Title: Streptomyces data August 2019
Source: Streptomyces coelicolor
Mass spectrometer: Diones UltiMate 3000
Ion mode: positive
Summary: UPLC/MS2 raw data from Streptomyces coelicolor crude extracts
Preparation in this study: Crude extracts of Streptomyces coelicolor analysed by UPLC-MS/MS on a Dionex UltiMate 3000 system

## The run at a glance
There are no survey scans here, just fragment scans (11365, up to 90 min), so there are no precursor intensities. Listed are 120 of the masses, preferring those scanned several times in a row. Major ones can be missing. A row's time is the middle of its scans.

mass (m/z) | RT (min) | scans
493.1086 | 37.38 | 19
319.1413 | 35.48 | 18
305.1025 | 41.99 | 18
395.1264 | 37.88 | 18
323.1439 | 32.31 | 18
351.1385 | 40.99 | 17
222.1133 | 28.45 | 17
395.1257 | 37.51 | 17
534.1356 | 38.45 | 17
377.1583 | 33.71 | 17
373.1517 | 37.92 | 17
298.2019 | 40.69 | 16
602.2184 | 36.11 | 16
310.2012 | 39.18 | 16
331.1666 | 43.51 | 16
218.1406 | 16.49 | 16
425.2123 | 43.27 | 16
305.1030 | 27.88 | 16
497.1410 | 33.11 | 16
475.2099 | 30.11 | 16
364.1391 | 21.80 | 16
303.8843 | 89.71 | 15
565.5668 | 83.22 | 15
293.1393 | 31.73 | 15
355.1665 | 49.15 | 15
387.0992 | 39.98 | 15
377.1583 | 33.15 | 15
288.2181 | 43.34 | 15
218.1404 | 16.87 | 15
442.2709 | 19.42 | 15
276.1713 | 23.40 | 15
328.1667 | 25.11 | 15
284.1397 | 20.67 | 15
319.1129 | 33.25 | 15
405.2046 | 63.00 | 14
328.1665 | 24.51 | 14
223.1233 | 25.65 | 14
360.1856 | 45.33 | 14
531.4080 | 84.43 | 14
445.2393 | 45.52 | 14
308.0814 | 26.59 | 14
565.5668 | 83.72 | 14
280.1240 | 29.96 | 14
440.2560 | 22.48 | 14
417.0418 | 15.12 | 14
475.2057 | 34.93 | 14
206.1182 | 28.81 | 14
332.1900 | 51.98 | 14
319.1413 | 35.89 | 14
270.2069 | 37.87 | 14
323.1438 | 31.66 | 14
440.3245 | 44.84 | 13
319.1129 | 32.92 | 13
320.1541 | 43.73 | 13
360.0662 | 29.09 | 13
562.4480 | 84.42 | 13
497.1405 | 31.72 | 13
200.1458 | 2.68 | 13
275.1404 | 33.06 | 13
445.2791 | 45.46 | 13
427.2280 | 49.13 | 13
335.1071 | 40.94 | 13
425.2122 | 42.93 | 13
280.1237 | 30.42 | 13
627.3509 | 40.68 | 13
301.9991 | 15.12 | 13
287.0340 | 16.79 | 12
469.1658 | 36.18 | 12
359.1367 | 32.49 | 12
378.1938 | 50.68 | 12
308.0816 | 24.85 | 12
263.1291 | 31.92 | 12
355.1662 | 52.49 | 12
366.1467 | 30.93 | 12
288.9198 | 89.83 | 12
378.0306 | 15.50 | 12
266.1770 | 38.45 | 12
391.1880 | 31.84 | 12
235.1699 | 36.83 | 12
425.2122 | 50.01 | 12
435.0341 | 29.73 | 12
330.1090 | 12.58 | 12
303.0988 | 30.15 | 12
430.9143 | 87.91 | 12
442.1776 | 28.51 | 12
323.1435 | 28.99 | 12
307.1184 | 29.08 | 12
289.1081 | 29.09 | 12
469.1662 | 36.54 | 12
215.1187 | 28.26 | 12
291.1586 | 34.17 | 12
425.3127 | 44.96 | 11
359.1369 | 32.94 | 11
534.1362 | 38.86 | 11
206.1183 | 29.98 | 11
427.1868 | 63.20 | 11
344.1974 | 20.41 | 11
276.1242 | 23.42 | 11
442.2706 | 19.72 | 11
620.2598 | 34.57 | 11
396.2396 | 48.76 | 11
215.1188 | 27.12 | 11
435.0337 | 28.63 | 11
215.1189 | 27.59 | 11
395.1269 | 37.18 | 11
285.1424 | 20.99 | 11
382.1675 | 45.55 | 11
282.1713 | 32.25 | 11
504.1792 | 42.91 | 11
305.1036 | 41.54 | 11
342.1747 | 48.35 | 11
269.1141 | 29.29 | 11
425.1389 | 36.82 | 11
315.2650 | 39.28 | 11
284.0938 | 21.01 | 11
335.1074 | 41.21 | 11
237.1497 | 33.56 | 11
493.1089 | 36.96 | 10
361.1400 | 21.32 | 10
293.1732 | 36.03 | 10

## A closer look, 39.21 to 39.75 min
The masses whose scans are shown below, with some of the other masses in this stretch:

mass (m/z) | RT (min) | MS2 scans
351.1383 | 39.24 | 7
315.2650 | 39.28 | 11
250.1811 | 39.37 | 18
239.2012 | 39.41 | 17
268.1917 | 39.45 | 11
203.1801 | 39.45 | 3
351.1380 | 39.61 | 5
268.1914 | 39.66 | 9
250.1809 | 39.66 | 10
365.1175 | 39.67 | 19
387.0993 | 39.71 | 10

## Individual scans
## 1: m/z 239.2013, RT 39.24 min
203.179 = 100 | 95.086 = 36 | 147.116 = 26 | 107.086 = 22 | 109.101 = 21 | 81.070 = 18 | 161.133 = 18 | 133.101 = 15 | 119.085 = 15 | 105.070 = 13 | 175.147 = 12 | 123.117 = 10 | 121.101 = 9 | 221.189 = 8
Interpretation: Likely formula C15H26O2 ([M+H]+, ion C15H27O2+).
Peak assignments: 81.070 = C6H9+; 95.086 = C7H11+; 105.070 = C8H9+; 107.086 = C8H11+; 109.101 = C8H13+; 119.085 = C9H11+; 121.101 = C9H13+; 123.117 = C9H15+; 161.133 = C12H17+; 175.147 = C13H19+; 203.179 = C15H23+ (loss of 2 H2O); 221.189 = C15H25O+ (loss of H2O)

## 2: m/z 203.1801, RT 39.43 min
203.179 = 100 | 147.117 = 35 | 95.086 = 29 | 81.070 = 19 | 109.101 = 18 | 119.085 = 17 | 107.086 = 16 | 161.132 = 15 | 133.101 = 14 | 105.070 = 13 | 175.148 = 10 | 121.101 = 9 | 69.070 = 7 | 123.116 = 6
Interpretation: Appears at about the same time as scan 1, and the two masses fit one molecule, C15H26O2, as [M+H]+ there and [M+H-2H2O]+ here. The ion is then C15H23+.
Peak assignments: 69.070 = C5H9+; 81.070 = C6H9+; 95.086 = C7H11+; 105.070 = C8H9+ (loss of C7H14); 107.086 = C8H11+ (loss of C7H12); 109.101 = C8H13+ (loss of C7H10); 119.085 = C9H11+ (loss of C6H12); 121.101 = C9H13+ (loss of C6H10); 123.116 = C9H15+ (loss of C6H8); 133.101 = C10H13+ (loss of C5H10); 147.117 = C11H15+ (loss of C4H8); 161.132 = C12H17+ (loss of C3H6); 175.148 = C13H19+ (loss of C2H4); 203.179 = C15H23+ precursor

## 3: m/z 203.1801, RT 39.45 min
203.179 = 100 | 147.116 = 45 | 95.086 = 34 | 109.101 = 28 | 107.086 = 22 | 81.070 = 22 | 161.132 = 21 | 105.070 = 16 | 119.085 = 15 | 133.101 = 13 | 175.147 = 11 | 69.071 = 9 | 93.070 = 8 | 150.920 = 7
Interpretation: This mass peaks at the same time as that of scan 1, and together they fit one molecule, C15H26O2, as [M+H]+ there and [M+H-2H2O]+ here. The ion is then C15H23+.
Peak assignments: 69.071 = C5H9+; 81.070 = C6H9+; 93.070 = C7H9+; 95.086 = C7H11+; 105.070 = C8H9+ (loss of C7H14); 107.086 = C8H11+ (loss of C7H12); 109.101 = C8H13+ (loss of C7H10); 119.085 = C9H11+ (loss of C6H12); 133.101 = C10H13+ (loss of C5H10); 147.116 = C11H15+ (loss of C4H8); 161.132 = C12H17+ (loss of C3H6); 175.147 = C13H19+ (loss of C2H4); 203.179 = C15H23+ precursor

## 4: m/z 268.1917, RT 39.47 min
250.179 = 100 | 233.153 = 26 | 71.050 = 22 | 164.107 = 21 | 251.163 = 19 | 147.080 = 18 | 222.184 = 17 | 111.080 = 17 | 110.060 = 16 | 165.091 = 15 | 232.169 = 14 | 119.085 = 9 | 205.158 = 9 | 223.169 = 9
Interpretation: Likely formula C15H25NO3 ([M+H]+, ion C15H26NO3+).
Peak assignments: 71.050 = C4H7O+; 110.060 = C6H8NO+; 111.080 = C7H11O+; 119.085 = C9H11+; 147.080 = C10H11O+; 164.107 = C10H14NO+; 165.091 = C10H13O2+; 205.158 = C14H21O+ (loss of CH5NO2); 222.184 = C14H24NO+ (loss of CH2O2); 223.169 = C14H23O2+ (loss of CH3NO); 232.169 = C15H22NO+ (loss of 2 H2O); 233.153 = C15H21O2+ (loss of H2O + NH3); 250.179 = C15H24NO2+ (loss of H2O); 251.163 = C15H23O3+ (loss of NH3)

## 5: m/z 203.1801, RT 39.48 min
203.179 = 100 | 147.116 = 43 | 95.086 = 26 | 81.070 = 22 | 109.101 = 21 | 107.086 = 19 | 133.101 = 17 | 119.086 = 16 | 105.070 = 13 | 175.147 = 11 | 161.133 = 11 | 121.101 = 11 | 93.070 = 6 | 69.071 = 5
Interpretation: This mass peaks at the same time as that of scan 1, and together they fit one molecule, C15H26O2, as [M+H]+ there and [M+H-2H2O]+ here. The ion is then C15H23+.
Peak assignments: 69.071 = C5H9+; 81.070 = C6H9+; 93.070 = C7H9+; 95.086 = C7H11+; 105.070 = C8H9+ (loss of C7H14); 107.086 = C8H11+ (loss of C7H12); 109.101 = C8H13+ (loss of C7H10); 119.086 = C9H11+ (loss of C6H12); 121.101 = C9H13+ (loss of C6H10); 133.101 = C10H13+ (loss of C5H10); 147.116 = C11H15+ (loss of C4H8); 161.133 = C12H17+ (loss of C3H6); 175.147 = C13H19+ (loss of C2H4); 203.179 = C15H23+ precursor

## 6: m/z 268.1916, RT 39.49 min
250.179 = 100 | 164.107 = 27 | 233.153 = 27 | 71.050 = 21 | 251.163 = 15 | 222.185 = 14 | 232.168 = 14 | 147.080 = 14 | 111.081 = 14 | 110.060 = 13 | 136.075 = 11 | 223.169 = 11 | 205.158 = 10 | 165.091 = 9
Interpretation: Likely formula C15H25NO3 ([M+H]+, ion C15H26NO3+).
Peak assignments: 71.050 = C4H7O+; 110.060 = C6H8NO+; 111.081 = C7H11O+; 136.075 = C8H10NO+; 147.080 = C10H11O+; 164.107 = C10H14NO+; 165.091 = C10H13O2+; 205.158 = C14H21O+ (loss of CH5NO2); 222.185 = C14H24NO+ (loss of CH2O2); 223.169 = C14H23O2+ (loss of CH3NO); 232.168 = C15H22NO+ (loss of 2 H2O); 233.153 = C15H21O2+ (loss of H2O + NH3); 250.179 = C15H24NO2+ (loss of H2O); 251.163 = C15H23O3+ (loss of NH3)

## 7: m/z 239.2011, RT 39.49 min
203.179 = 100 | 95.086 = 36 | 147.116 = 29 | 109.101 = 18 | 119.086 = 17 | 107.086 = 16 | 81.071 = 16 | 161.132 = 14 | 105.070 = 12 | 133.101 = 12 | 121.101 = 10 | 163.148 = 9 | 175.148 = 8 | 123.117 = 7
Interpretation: Likely formula C15H26O2 ([M+H]+, ion C15H27O2+).
Peak assignments: 81.071 = C6H9+; 95.086 = C7H11+; 105.070 = C8H9+; 107.086 = C8H11+; 109.101 = C8H13+; 119.086 = C9H11+; 121.101 = C9H13+; 123.117 = C9H15+; 161.132 = C12H17+; 163.148 = C12H19+ (loss of C3H8O2); 175.148 = C13H19+; 203.179 = C15H23+ (loss of 2 H2O)

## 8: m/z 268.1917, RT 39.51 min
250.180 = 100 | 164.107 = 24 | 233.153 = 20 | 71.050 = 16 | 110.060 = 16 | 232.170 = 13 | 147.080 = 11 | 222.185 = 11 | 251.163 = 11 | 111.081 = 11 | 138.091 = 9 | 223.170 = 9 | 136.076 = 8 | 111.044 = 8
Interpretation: Likely formula C15H25NO3 ([M+H]+, ion C15H26NO3+).
Peak assignments: 71.050 = C4H7O+; 110.060 = C6H8NO+; 111.044 = C6H7O2+; 111.081 = C7H11O+; 136.076 = C8H10NO+; 138.091 = C8H12NO+; 147.080 = C10H11O+; 164.107 = C10H14NO+; 222.185 = C14H24NO+ (loss of CH2O2); 223.170 = C14H23O2+ (loss of CH3NO); 232.170 = C15H22NO+ (loss of 2 H2O); 233.153 = C15H21O2+ (loss of H2O + NH3); 250.180 = C15H24NO2+ (loss of H2O); 251.163 = C15H23O3+ (loss of NH3)

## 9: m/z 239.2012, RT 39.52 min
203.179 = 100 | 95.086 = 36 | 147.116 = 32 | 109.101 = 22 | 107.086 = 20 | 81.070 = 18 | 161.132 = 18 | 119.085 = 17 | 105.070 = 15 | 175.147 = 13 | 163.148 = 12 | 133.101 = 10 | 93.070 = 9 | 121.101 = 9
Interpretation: Likely formula C15H26O2 ([M+H]+, ion C15H27O2+).
Peak assignments: 81.070 = C6H9+; 93.070 = C7H9+; 95.086 = C7H11+; 105.070 = C8H9+; 107.086 = C8H11+; 109.101 = C8H13+; 119.085 = C9H11+; 121.101 = C9H13+; 161.132 = C12H17+; 163.148 = C12H19+ (loss of C3H8O2); 175.147 = C13H19+; 203.179 = C15H23+ (loss of 2 H2O)

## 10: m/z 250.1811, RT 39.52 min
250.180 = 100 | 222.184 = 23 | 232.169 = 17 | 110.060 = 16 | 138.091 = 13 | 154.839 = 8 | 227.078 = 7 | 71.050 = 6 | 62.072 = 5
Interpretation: Ion formula C15H24NO2+; adduct and structure open.
Peak assignments: 71.050 = C4H7O+; 110.060 = C6H8NO+; 138.091 = C8H12NO+; 222.184 = C14H24NO+ (loss of CO); 232.169 = C15H22NO+ (loss of H2O); 250.180 = C15H24NO2+ precursor

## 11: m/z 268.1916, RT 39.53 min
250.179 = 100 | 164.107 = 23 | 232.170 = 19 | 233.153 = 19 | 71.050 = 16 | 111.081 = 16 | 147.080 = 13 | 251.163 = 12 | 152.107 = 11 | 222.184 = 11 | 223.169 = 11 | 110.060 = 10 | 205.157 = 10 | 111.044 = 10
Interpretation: Likely formula C15H25NO3 ([M+H]+, ion C15H26NO3+).
Peak assignments: 71.050 = C4H7O+; 110.060 = C6H8NO+; 111.044 = C6H7O2+; 111.081 = C7H11O+; 147.080 = C10H11O+; 152.107 = C9H14NO+; 164.107 = C10H14NO+; 205.157 = C14H21O+ (loss of CH5NO2); 222.184 = C14H24NO+ (loss of CH2O2); 223.169 = C14H23O2+ (loss of CH3NO); 232.170 = C15H22NO+ (loss of 2 H2O); 233.153 = C15H21O2+ (loss of H2O + NH3); 250.179 = C15H24NO2+ (loss of H2O); 251.163 = C15H23O3+ (loss of NH3)

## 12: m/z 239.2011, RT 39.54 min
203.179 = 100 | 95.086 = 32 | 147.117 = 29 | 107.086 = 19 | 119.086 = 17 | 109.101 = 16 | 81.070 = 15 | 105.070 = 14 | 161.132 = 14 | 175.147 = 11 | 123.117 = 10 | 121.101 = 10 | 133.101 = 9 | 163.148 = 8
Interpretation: Likely formula C15H26O2 ([M+H]+, ion C15H27O2+).
Peak assignments: 81.070 = C6H9+; 95.086 = C7H11+; 105.070 = C8H9+; 107.086 = C8H11+; 109.101 = C8H13+; 119.086 = C9H11+; 121.101 = C9H13+; 123.117 = C9H15+; 161.132 = C12H17+; 163.148 = C12H19+ (loss of C3H8O2); 175.147 = C13H19+; 203.179 = C15H23+ (loss of 2 H2O)

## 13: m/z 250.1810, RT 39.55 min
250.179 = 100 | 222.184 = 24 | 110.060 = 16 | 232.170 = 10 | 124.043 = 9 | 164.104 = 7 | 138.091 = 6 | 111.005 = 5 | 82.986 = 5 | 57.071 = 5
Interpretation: Ion formula C15H24NO2+; adduct and structure open.
Peak assignments: 57.071 = C4H9+; 110.060 = C6H8NO+; 138.091 = C8H12NO+; 222.184 = C14H24NO+ (loss of CO); 232.170 = C15H22NO+ (loss of H2O); 250.179 = C15H24NO2+ precursor

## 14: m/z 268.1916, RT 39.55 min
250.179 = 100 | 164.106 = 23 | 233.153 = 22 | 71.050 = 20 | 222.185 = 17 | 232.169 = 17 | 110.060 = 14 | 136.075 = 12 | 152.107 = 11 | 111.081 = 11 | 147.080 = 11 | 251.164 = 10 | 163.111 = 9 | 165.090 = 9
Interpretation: Likely formula C15H25NO3 ([M+H]+, ion C15H26NO3+).
Peak assignments: 71.050 = C4H7O+; 110.060 = C6H8NO+; 111.081 = C7H11O+; 136.075 = C8H10NO+; 147.080 = C10H11O+; 152.107 = C9H14NO+; 163.111 = C11H15O+; 164.106 = C10H14NO+; 165.090 = C10H13O2+; 222.185 = C14H24NO+ (loss of CH2O2); 232.169 = C15H22NO+ (loss of 2 H2O); 233.153 = C15H21O2+ (loss of H2O + NH3); 250.179 = C15H24NO2+ (loss of H2O); 251.164 = C15H23O3+ (loss of NH3)

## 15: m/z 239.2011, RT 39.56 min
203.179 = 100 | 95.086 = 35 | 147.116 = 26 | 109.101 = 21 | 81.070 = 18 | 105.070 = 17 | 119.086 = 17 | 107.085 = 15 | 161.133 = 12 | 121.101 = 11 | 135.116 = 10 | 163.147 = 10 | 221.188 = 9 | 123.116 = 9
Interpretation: Likely formula C15H26O2 ([M+H]+, ion C15H27O2+). Class: Prenol lipids.
Peak assignments: 81.070 = C6H9+; 95.086 = C7H11+; 105.070 = C8H9+; 107.085 = C8H11+; 109.101 = C8H13+; 119.086 = C9H11+; 121.101 = C9H13+; 123.116 = C9H15+; 135.116 = C10H15+; 161.133 = C12H17+; 163.147 = C12H19+ (loss of C3H8O2); 203.179 = C15H23+ (loss of 2 H2O); 221.188 = C15H25O+ (loss of H2O)

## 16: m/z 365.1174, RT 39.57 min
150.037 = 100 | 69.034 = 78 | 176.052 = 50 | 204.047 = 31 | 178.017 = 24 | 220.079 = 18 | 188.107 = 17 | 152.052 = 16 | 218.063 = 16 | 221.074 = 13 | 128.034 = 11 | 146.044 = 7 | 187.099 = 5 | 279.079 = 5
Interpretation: Ion formula probably C17H21N2O5S+.
Peak assignments: 69.034 = C4H5O+; 128.034 = C5H6NO3+; 146.044 = C5H8NO4+; 150.037 = C8H8NS+; 152.052 = C8H10NS+; 176.052 = C10H10NS+; 178.017 = C5H8NO4S+; 188.107 = C12H14NO+; 204.047 = C11H10NOS+; 218.063 = C12H12NOS+; 220.079 = C12H14NOS+; 221.074 = C11H13N2OS+; 279.079 = C13H15N2O3S+ (loss of C4H6O2)

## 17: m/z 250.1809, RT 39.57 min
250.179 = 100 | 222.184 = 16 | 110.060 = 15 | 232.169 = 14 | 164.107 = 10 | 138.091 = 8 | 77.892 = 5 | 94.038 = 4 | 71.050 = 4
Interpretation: Ion formula C15H24NO2+; adduct and structure open.
Peak assignments: 71.050 = C4H7O+; 110.060 = C6H8NO+; 138.091 = C8H12NO+; 164.107 = C10H14NO+ (loss of C5H10O); 222.184 = C14H24NO+ (loss of CO); 232.169 = C15H22NO+ (loss of H2O); 250.179 = C15H24NO2+ precursor

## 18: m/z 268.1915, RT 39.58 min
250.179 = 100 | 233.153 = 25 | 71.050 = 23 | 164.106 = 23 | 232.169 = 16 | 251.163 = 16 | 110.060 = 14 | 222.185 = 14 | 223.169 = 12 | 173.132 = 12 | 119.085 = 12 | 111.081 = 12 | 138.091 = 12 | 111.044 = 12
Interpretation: Likely formula C15H25NO3 ([M+H]+, ion C15H26NO3+).
Peak assignments: 71.050 = C4H7O+; 110.060 = C6H8NO+; 111.044 = C6H7O2+; 111.081 = C7H11O+; 119.085 = C9H11+; 138.091 = C8H12NO+; 164.106 = C10H14NO+; 173.132 = C13H17+; 222.185 = C14H24NO+ (loss of CH2O2); 223.169 = C14H23O2+ (loss of CH3NO); 232.169 = C15H22NO+ (loss of 2 H2O); 233.153 = C15H21O2+ (loss of H2O + NH3); 250.179 = C15H24NO2+ (loss of H2O); 251.163 = C15H23O3+ (loss of NH3)

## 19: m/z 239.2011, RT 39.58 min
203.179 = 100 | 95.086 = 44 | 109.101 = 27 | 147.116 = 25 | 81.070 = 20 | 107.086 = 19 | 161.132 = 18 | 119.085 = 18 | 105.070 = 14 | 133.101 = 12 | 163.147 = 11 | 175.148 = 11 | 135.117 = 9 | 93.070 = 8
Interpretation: Likely formula C15H26O2 ([M+H]+, ion C15H27O2+). Class: Prenol lipids.
Peak assignments: 81.070 = C6H9+; 93.070 = C7H9+; 95.086 = C7H11+; 105.070 = C8H9+; 107.086 = C8H11+; 109.101 = C8H13+; 119.085 = C9H11+; 135.117 = C10H15+; 161.132 = C12H17+; 163.147 = C12H19+ (loss of C3H8O2); 175.148 = C13H19+; 203.179 = C15H23+ (loss of 2 H2O)

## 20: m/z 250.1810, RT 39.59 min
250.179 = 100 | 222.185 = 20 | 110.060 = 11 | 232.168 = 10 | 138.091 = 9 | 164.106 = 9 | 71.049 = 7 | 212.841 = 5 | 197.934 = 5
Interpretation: Ion formula C15H24NO2+; adduct and structure open.
Peak assignments: 71.049 = C4H7O+; 110.060 = C6H8NO+; 138.091 = C8H12NO+; 164.106 = C10H14NO+ (loss of C5H10O); 222.185 = C14H24NO+ (loss of CO); 232.168 = C15H22NO+ (loss of H2O); 250.179 = C15H24NO2+ precursor

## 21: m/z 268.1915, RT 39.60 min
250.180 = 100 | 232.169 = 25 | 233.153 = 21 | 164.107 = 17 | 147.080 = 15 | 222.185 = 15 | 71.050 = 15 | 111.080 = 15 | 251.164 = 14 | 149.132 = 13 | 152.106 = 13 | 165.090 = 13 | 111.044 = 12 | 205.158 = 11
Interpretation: Likely formula C15H25NO3 ([M+H]+, ion C15H26NO3+).
Peak assignments: 71.050 = C4H7O+; 111.044 = C6H7O2+; 111.080 = C7H11O+; 147.080 = C10H11O+; 149.132 = C11H17+; 152.106 = C9H14NO+; 164.107 = C10H14NO+; 165.090 = C10H13O2+; 205.158 = C14H21O+ (loss of CH5NO2); 222.185 = C14H24NO+ (loss of CH2O2); 232.169 = C15H22NO+ (loss of 2 H2O); 233.153 = C15H21O2+ (loss of H2O + NH3); 250.180 = C15H24NO2+ (loss of H2O); 251.164 = C15H23O3+ (loss of NH3)

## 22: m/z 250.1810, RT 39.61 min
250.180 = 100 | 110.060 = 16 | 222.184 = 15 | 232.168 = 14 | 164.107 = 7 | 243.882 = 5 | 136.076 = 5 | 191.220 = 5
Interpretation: Ion formula C15H24NO2+; adduct and structure open.
Peak assignments: 110.060 = C6H8NO+; 136.076 = C8H10NO+; 164.107 = C10H14NO+ (loss of C5H10O); 222.184 = C14H24NO+ (loss of CO); 232.168 = C15H22NO+ (loss of H2O); 250.180 = C15H24NO2+ precursor

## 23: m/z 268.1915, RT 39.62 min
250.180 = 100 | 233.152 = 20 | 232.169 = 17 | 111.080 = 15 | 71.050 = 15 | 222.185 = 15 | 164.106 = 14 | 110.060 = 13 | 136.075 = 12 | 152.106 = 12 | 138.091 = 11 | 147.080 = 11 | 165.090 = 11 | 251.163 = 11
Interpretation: Likely formula C15H25NO3 ([M+H]+, ion C15H26NO3+).
Peak assignments: 71.050 = C4H7O+; 110.060 = C6H8NO+; 111.080 = C7H11O+; 136.075 = C8H10NO+; 138.091 = C8H12NO+; 147.080 = C10H11O+; 152.106 = C9H14NO+; 164.106 = C10H14NO+; 165.090 = C10H13O2+; 222.185 = C14H24NO+ (loss of CH2O2); 232.169 = C15H22NO+ (loss of 2 H2O); 233.152 = C15H21O2+ (loss of H2O + NH3); 250.180 = C15H24NO2+ (loss of H2O); 251.163 = C15H23O3+ (loss of NH3)

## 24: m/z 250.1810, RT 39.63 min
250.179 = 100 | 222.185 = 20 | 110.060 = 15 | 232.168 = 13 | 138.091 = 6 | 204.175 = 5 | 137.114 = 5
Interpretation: Ion formula C15H24NO2+; adduct and structure open.
Peak assignments: 110.060 = C6H8NO+; 138.091 = C8H12NO+; 204.175 = C14H22N+ (loss of CH2O2); 222.185 = C14H24NO+ (loss of CO); 232.168 = C15H22NO+ (loss of H2O); 250.179 = C15H24NO2+ precursor

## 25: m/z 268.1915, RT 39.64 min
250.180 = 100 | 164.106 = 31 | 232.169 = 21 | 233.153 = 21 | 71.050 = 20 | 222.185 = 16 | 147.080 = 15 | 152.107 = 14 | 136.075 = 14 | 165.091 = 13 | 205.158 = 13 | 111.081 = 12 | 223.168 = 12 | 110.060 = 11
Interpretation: Likely formula C15H25NO3 ([M+H]+, ion C15H26NO3+).
Peak assignments: 71.050 = C4H7O+; 110.060 = C6H8NO+; 111.081 = C7H11O+; 136.075 = C8H10NO+; 147.080 = C10H11O+; 152.107 = C9H14NO+; 164.106 = C10H14NO+; 165.091 = C10H13O2+; 205.158 = C14H21O+ (loss of CH5NO2); 222.185 = C14H24NO+ (loss of CH2O2); 223.168 = C14H23O2+ (loss of CH3NO); 232.169 = C15H22NO+ (loss of 2 H2O); 233.153 = C15H21O2+ (loss of H2O + NH3); 250.180 = C15H24NO2+ (loss of H2O)

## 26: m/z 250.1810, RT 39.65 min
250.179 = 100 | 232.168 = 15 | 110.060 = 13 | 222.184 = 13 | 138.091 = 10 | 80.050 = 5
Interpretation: Ion formula C15H24NO2+; adduct and structure open.
Peak assignments: 80.050 = C5H6N+; 110.060 = C6H8NO+; 138.091 = C8H12NO+; 222.184 = C14H24NO+ (loss of CO); 232.168 = C15H22NO+ (loss of H2O); 250.179 = C15H24NO2+ precursor

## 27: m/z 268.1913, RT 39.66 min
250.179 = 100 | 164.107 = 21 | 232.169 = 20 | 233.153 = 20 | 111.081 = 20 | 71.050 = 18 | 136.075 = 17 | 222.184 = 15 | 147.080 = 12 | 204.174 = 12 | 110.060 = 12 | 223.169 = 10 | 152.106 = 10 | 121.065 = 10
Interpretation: Likely formula C15H25NO3 ([M+H]+, ion C15H26NO3+).
Peak assignments: 71.050 = C4H7O+; 110.060 = C6H8NO+; 111.081 = C7H11O+; 121.065 = C8H9O+; 136.075 = C8H10NO+; 147.080 = C10H11O+; 152.106 = C9H14NO+; 164.107 = C10H14NO+; 204.174 = C14H22N+ (loss of CH2O2 + H2O); 222.184 = C14H24NO+ (loss of CH2O2); 223.169 = C14H23O2+ (loss of CH3NO); 232.169 = C15H22NO+ (loss of 2 H2O); 233.153 = C15H21O2+ (loss of H2O + NH3); 250.179 = C15H24NO2+ (loss of H2O)

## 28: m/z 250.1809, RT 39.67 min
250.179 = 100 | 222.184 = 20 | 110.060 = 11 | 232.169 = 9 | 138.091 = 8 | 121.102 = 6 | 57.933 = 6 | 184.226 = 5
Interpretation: Ion formula C15H24NO2+; adduct and structure open.
Peak assignments: 110.060 = C6H8NO+; 121.102 = C9H13+; 138.091 = C8H12NO+; 222.184 = C14H24NO+ (loss of CO); 232.169 = C15H22NO+ (loss of H2O); 250.179 = C15H24NO2+ precursor

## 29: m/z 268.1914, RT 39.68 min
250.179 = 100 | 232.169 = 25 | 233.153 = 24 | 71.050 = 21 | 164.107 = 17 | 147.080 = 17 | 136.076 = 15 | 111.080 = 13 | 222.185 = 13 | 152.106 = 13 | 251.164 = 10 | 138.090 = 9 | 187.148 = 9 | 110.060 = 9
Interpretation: Likely formula C15H25NO3 ([M+H]+, ion C15H26NO3+).
Peak assignments: 71.050 = C4H7O+; 110.060 = C6H8NO+; 111.080 = C7H11O+; 136.076 = C8H10NO+; 138.090 = C8H12NO+; 147.080 = C10H11O+; 152.106 = C9H14NO+; 164.107 = C10H14NO+; 187.148 = C14H19+; 222.185 = C14H24NO+ (loss of CH2O2); 232.169 = C15H22NO+ (loss of 2 H2O); 233.153 = C15H21O2+ (loss of H2O + NH3); 250.179 = C15H24NO2+ (loss of H2O); 251.164 = C15H23O3+ (loss of NH3)

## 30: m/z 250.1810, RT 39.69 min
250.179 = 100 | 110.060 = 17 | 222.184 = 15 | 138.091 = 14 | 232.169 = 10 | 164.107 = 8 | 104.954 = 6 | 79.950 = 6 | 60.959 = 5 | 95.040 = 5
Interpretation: Ion formula C15H24NO2+; adduct and structure open.
Peak assignments: 110.060 = C6H8NO+; 138.091 = C8H12NO+; 164.107 = C10H14NO+ (loss of C5H10O); 222.184 = C14H24NO+ (loss of CO); 232.169 = C15H22NO+ (loss of H2O); 250.179 = C15H24NO2+ precursor

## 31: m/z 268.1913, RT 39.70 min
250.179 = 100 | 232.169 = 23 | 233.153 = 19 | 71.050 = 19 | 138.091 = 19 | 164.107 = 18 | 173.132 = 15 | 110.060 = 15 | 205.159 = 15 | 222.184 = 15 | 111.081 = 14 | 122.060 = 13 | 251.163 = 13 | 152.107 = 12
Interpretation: Likely formula C15H25NO3 ([M+H]+, ion C15H26NO3+).
Peak assignments: 71.050 = C4H7O+; 110.060 = C6H8NO+; 111.081 = C7H11O+; 122.060 = C7H8NO+; 138.091 = C8H12NO+; 152.107 = C9H14NO+; 164.107 = C10H14NO+; 173.132 = C13H17+; 205.159 = C14H21O+ (loss of CH5NO2); 222.184 = C14H24NO+ (loss of CH2O2); 232.169 = C15H22NO+ (loss of 2 H2O); 233.153 = C15H21O2+ (loss of H2O + NH3); 250.179 = C15H24NO2+ (loss of H2O); 251.163 = C15H23O3+ (loss of NH3)

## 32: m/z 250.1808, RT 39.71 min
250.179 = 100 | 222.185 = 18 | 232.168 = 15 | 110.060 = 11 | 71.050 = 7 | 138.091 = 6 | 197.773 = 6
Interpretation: Ion formula C15H24NO2+; adduct and structure open.
Peak assignments: 71.050 = C4H7O+; 110.060 = C6H8NO+; 138.091 = C8H12NO+; 222.185 = C14H24NO+ (loss of CO); 232.168 = C15H22NO+ (loss of H2O); 250.179 = C15H24NO2+ precursor

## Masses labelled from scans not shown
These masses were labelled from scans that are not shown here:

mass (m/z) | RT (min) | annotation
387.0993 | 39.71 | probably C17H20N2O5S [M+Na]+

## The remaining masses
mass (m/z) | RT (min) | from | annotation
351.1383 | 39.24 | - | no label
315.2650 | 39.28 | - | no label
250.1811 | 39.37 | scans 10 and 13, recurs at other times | C15H24NO2+ (perhaps background, or a peak's tail)
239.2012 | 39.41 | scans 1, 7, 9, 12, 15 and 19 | probably C15H26O2 [M+H]+
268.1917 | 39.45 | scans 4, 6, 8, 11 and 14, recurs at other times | probably C15H25NO3 [M+H]+ (perhaps background, or a peak's tail)
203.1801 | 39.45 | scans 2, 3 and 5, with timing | probably [M+H-2H2O]+ of the molecule that gives 239.2012 (C15H26O2)
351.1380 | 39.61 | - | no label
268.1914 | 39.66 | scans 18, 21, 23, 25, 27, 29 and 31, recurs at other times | probably C15H25NO3 [M+H]+ (perhaps background, or a peak's tail)
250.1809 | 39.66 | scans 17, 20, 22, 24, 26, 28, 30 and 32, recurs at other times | C15H24NO2+ (perhaps background, or a peak's tail)
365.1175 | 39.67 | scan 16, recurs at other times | tentatively C17H21N2O5S+ (perhaps background, or a peak's tail)

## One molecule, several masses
- At 39.41 min, 2 masses probably come from one molecule, C15H26O2: 239.2012 [M+H]+ and 203.1801 [M+H-2H2O]+.